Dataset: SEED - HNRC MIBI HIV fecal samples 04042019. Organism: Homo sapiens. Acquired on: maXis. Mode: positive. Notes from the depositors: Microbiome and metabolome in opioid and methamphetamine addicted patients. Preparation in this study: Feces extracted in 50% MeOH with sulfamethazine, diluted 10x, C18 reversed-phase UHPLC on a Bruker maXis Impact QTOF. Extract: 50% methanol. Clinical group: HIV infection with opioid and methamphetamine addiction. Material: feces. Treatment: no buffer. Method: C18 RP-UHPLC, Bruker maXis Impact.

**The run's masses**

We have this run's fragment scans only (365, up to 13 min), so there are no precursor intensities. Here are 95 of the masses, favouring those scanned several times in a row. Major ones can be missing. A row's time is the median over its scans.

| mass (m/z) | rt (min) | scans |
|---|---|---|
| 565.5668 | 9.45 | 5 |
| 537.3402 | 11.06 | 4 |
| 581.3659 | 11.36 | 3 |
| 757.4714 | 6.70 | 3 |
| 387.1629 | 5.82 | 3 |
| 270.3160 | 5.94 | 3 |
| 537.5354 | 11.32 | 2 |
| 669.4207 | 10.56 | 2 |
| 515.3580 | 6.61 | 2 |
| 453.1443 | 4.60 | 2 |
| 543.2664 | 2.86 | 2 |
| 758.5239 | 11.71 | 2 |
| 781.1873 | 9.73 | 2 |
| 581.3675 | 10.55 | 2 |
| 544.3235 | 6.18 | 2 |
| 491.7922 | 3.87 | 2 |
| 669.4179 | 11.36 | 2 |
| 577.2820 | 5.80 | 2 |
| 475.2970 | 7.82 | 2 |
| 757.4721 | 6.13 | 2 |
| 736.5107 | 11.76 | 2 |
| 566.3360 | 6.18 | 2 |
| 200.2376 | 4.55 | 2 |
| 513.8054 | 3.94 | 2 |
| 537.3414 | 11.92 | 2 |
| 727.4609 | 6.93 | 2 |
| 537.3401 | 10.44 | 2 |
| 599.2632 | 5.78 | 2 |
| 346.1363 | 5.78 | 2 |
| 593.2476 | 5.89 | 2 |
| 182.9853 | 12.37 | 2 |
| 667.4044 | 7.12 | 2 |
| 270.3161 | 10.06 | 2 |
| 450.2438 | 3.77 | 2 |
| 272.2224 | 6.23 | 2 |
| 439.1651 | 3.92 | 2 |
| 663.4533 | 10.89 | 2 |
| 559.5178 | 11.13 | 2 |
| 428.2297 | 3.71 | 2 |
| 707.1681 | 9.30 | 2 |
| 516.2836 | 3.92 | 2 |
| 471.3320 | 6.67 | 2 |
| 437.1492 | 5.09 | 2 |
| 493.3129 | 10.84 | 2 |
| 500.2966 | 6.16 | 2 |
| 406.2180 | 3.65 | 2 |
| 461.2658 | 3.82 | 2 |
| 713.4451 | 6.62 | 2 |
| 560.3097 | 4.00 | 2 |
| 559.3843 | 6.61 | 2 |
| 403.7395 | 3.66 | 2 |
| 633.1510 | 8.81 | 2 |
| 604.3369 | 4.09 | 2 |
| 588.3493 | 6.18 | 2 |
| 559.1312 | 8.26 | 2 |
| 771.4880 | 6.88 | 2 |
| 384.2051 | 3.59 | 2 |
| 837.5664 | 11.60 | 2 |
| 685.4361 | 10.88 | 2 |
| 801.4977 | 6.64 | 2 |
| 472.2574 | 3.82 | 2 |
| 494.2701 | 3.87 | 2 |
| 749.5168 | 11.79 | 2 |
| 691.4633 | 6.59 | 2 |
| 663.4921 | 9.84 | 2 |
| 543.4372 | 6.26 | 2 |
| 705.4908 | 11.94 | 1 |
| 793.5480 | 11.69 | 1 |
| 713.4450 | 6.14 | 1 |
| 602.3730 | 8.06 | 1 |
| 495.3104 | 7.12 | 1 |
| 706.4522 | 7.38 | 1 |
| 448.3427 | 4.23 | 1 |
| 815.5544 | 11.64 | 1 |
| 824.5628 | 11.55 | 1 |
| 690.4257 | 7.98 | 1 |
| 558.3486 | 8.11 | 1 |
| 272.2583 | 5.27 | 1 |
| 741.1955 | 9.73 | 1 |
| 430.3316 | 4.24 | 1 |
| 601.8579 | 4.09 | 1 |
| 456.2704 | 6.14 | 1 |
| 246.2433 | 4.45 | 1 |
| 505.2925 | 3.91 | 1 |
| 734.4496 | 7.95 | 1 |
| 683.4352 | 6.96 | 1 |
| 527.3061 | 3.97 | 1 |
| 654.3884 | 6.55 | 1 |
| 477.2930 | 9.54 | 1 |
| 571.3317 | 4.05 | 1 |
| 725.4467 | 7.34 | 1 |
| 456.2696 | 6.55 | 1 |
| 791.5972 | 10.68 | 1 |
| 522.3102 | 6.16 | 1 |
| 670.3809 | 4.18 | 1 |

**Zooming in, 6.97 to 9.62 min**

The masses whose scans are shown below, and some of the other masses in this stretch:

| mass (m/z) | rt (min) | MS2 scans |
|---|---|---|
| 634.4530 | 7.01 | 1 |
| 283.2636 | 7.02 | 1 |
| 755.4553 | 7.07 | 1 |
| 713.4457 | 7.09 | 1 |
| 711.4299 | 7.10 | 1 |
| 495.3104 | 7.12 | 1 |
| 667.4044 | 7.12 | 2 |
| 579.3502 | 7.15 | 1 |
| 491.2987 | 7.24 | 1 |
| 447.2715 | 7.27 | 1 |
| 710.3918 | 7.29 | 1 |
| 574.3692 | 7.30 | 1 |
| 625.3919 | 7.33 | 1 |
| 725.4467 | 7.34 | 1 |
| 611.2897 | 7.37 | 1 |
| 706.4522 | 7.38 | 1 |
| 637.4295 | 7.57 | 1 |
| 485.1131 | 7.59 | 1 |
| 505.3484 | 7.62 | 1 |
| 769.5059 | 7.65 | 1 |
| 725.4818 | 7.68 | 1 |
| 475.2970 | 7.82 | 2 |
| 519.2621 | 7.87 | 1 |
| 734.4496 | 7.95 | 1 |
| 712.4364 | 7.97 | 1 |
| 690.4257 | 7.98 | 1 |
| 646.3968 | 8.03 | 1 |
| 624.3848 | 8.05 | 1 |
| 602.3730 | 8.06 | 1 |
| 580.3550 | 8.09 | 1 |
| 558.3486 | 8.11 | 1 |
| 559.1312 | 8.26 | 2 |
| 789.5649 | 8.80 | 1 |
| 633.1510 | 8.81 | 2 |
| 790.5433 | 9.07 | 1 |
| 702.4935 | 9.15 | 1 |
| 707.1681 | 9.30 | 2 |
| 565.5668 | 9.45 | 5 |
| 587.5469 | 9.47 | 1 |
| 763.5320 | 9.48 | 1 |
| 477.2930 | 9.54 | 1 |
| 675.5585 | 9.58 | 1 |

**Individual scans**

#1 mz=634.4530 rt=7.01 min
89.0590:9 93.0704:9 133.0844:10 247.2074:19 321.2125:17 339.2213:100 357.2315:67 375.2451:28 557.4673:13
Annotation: Composition C33H64NO10+; not identified further. Confidence 0.98. Class: Phenol ethers. A better scan would help confirm this.

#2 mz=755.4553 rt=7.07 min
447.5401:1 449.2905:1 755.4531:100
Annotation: Ion C38H68NaO13+, likely [M+Na]+ of C38H68O13; structure open. Another ion of the same compound would help confirm this. Confidence 0.87.

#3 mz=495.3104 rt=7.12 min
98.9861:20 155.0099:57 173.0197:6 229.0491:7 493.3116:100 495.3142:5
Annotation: Ion formula probably C24H48O8P+. A better scan would help confirm this. Some main peaks are unassigned, so the spectrum may be mixed.

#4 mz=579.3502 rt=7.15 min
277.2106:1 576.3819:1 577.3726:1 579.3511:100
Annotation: Composition C30H52NaO9+; not identified further. Another ion of the same compound would help confirm this.

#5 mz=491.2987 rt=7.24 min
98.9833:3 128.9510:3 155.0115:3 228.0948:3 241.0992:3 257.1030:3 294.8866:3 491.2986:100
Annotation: Ion formula probably C26H44NaO7+. A better scan would help confirm this. Confidence 0.89.

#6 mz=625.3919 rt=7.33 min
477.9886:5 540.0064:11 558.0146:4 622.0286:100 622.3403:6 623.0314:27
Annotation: Composition C32H58NaO10+; not identified further. Another ion of the same compound would help confirm this. Some main peaks are unassigned, so the spectrum may be mixed.

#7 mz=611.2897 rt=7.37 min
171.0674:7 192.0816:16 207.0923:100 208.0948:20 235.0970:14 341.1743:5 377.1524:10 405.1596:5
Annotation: Ion C35H40ClN6O2+, likely [M+H]+ of C35H39ClN6O2; structure open. Confidence 0.75.

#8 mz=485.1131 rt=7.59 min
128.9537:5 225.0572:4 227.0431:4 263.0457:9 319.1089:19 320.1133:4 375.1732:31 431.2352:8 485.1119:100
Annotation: Ion formula probably C23H21F3N2NaO3S+. Another ion of the same compound would help confirm this.

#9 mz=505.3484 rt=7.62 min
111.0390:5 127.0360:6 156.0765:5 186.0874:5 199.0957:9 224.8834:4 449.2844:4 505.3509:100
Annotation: Ion formula probably C28H50NaO6+. A better scan would help confirm this. Confidence 0.72.

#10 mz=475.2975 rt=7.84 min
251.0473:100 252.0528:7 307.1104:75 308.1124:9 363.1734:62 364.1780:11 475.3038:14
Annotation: Assigned product ions: 363.1734 C20H28O4P+, 307.1104 C16H20O4P+. Ion C28H44O4P+, likely [M+H]+ of C28H43O4P; structure open. Confidence 0.90. Class: Organic phosphoric acids and derivatives.

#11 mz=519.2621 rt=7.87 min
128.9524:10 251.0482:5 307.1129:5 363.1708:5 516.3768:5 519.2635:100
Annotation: Elutes with scan 10, and the two masses fit one molecule, C28H43O4P, as [M+H]+ there and [M+2Na-H]+ here. Going by this scan only: Ion formula probably C32H36N2NaO3+. Another ion of the same compound would help confirm this.

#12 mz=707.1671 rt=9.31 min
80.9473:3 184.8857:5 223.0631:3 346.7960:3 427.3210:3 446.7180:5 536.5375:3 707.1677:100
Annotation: Likely siloxane background ion. A better scan would help confirm this. Confidence 0.93.

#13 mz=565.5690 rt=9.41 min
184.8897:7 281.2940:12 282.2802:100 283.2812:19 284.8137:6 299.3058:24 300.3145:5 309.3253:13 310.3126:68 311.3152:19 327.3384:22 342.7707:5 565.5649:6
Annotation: Fragments: 310.3126 C20H40NO+, 282.2802 C18H36NO+. Likely N-[2-(hexadecanoylamino)ethyl]octadecanamide, CCCCCCCCCCCCCCCCCC(=O)NCCNC(=O)CCCCCCCCCCCCCCC or a close isomer (C36H72N2O2, [M+H]+). Confidence 0.73.

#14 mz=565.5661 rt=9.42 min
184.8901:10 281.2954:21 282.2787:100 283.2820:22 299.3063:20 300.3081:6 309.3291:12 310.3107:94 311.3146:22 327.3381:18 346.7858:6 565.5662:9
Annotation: Assigned product ions: 310.3107 C20H40NO+, 282.2787 C18H36NO+. Likely N-[2-(hexadecanoylamino)ethyl]octadecanamide, CCCCCCCCCCCCCCCCCC(=O)NCCNC(=O)CCCCCCCCCCCCCCC or a close isomer (C36H72N2O2, [M+H]+). Confidence 0.73. Class: Fatty Acyls.

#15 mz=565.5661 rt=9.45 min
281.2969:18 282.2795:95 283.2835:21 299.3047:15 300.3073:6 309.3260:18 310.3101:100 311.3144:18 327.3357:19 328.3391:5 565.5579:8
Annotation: Fragment formulas: 310.3101 C20H40NO+, 282.2795 C18H36NO+. Likely N-[2-(hexadecanoylamino)ethyl]octadecanamide, CCCCCCCCCCCCCCCCCC(=O)NCCNC(=O)CCCCCCCCCCCCCCC or a close isomer (C36H72N2O2, [M+H]+). Confidence 0.73.

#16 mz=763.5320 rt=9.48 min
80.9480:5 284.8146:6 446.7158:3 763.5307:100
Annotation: Composition C42H76NaO10+; not identified further. Another ion of the same compound would help confirm this.

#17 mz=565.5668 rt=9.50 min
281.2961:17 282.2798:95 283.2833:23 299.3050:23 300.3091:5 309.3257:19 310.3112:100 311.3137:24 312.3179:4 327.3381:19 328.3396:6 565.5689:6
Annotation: Fragments: 327.3381 C20H43N2O+, 310.3112 C20H40NO+, 309.3257 C20H41N2+, 299.3050 C18H39N2O+, 282.2798 C18H36NO+, 281.2961 C18H37N2+. Likely N-[2-(hexadecanoylamino)ethyl]octadecanamide, CCCCCCCCCCCCCCCCCC(=O)NCCNC(=O)CCCCCCCCCCCCCCC or a close isomer (C36H72N2O2, [M+H]+). Confidence 0.73. Class: Fatty Acyls.

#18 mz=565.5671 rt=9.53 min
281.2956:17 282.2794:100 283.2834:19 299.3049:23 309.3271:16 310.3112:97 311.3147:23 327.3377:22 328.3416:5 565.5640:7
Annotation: Assigned product ions: 310.3112 C20H40NO+, 299.3049 C18H39N2O+, 282.2794 C18H36NO+. Likely N-[2-(hexadecanoylamino)ethyl]octadecanamide, CCCCCCCCCCCCCCCCCC(=O)NCCNC(=O)CCCCCCCCCCCCCCC or a close isomer (C36H72N2O2, [M+H]+). Confidence 0.73. Class: Fatty Acyls.

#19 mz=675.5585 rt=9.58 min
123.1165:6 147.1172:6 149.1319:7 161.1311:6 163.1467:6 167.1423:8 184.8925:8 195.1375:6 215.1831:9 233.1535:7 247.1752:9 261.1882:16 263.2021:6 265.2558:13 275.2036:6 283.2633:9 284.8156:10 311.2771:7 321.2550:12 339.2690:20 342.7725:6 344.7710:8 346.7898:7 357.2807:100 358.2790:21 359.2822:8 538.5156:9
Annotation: Ion C42H75O6+, likely [M+H]+ of C42H74O6; structure open. Confidence 0.83. Class: Steroids and steroid derivatives. A better scan would help confirm this.
Ranked candidates for C42H74O6 [M+H]+:
CCCCCCC(O)CCCCCCCCCCC(=O)OC1CCC2(C)C(CCC3C2CC(O)C2(C)C(C(C)CCC(=O)O)CCC32)C1 (in silico) (0.07)
CCCCCCC(O)CCCCCCCCCCC(=O)OC1CCC2(C)C(C1)CC(O)C1C2CCC2(C)C(C(C)CCC(=O)O)CCC12 (in silico) (0.05)
none of these (0.88)

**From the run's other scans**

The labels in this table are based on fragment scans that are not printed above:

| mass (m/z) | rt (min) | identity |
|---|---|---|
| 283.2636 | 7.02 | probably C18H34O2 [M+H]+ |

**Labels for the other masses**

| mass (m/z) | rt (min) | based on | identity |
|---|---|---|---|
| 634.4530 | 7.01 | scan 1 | probably C33H64NO10+ |
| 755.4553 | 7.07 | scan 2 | probably C38H68O13 [M+Na]+ |
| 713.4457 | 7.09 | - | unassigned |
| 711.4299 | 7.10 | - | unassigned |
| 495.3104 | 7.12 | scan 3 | tentatively C24H48O8P+ (the spectrum may be mixed) |
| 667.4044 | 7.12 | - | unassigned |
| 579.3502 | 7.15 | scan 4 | probably C30H52NaO9+ |
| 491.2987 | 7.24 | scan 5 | tentatively C26H44NaO7+ |
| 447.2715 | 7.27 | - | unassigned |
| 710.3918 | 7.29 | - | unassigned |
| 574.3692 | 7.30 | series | likely a PEG-type polymer or detergent, one of a series 44.026 Da apart in neutral mass |
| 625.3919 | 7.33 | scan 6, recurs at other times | probably C32H58NaO10+ (the spectrum may be mixed) (perhaps background, or a peak's tail) |
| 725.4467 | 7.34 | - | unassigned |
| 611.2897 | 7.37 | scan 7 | probably C35H39ClN6O2 [M+H]+ |
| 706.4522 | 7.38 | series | likely a PEG-type polymer or detergent, one of a series 44.026 Da apart in neutral mass |
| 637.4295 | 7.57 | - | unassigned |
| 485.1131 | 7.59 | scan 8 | tentatively C23H21F3N2NaO3S+ |
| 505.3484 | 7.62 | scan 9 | tentatively C28H50NaO6+ |
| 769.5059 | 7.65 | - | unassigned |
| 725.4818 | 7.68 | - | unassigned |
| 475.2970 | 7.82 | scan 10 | probably C28H43O4P [M+H]+ |
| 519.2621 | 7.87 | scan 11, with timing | tentatively C32H36N2NaO3+, though it may just be [M+2Na-H]+ of the molecule that gives 475.2970 (C28H43O4P) |
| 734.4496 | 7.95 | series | likely a PEG-type polymer or detergent, one of a series 44.026 Da apart in neutral mass |
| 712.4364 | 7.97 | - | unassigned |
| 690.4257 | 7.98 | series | likely a PEG-type polymer or detergent, one of a series 44.026 Da apart in neutral mass |
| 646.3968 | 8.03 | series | likely a PEG-type polymer or detergent, one of a series 44.026 Da apart in neutral mass |
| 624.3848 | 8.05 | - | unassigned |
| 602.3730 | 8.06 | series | likely a PEG-type polymer or detergent, one of a series 44.026 Da apart in neutral mass |
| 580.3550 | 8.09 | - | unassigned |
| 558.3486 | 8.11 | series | likely a PEG-type polymer or detergent, one of a series 44.026 Da apart in neutral mass |
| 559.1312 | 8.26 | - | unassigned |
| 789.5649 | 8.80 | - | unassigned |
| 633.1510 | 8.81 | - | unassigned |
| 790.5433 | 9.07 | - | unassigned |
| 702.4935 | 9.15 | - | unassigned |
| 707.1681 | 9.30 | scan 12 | probably a siloxane background ion |
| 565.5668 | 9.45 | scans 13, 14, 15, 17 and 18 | likely N-[2-(hexadecanoylamino)ethyl]octadecanamide or an isomer, C36H72N2O2 [M+H]+, usually a lab contaminant |
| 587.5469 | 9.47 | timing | probably [M+Na]+ of the molecule that gives 565.5668 (likely N-[2-(hexadecanoylamino)ethyl]octadecanamide or an isomer), usually a lab contaminant |
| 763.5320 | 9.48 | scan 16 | probably C42H76NaO10+ |
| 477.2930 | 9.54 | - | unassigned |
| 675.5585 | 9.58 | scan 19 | probably C42H74O6 [M+H]+ |

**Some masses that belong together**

- At 9.45 min, 2 masses probably come from one molecule, likely N-[2-(hexadecanoylamino)ethyl]octadecanamide or an isomer (C36H72N2O2), usually a lab contaminant: 565.5668 [M+H]+ and 587.5469 [M+Na]+.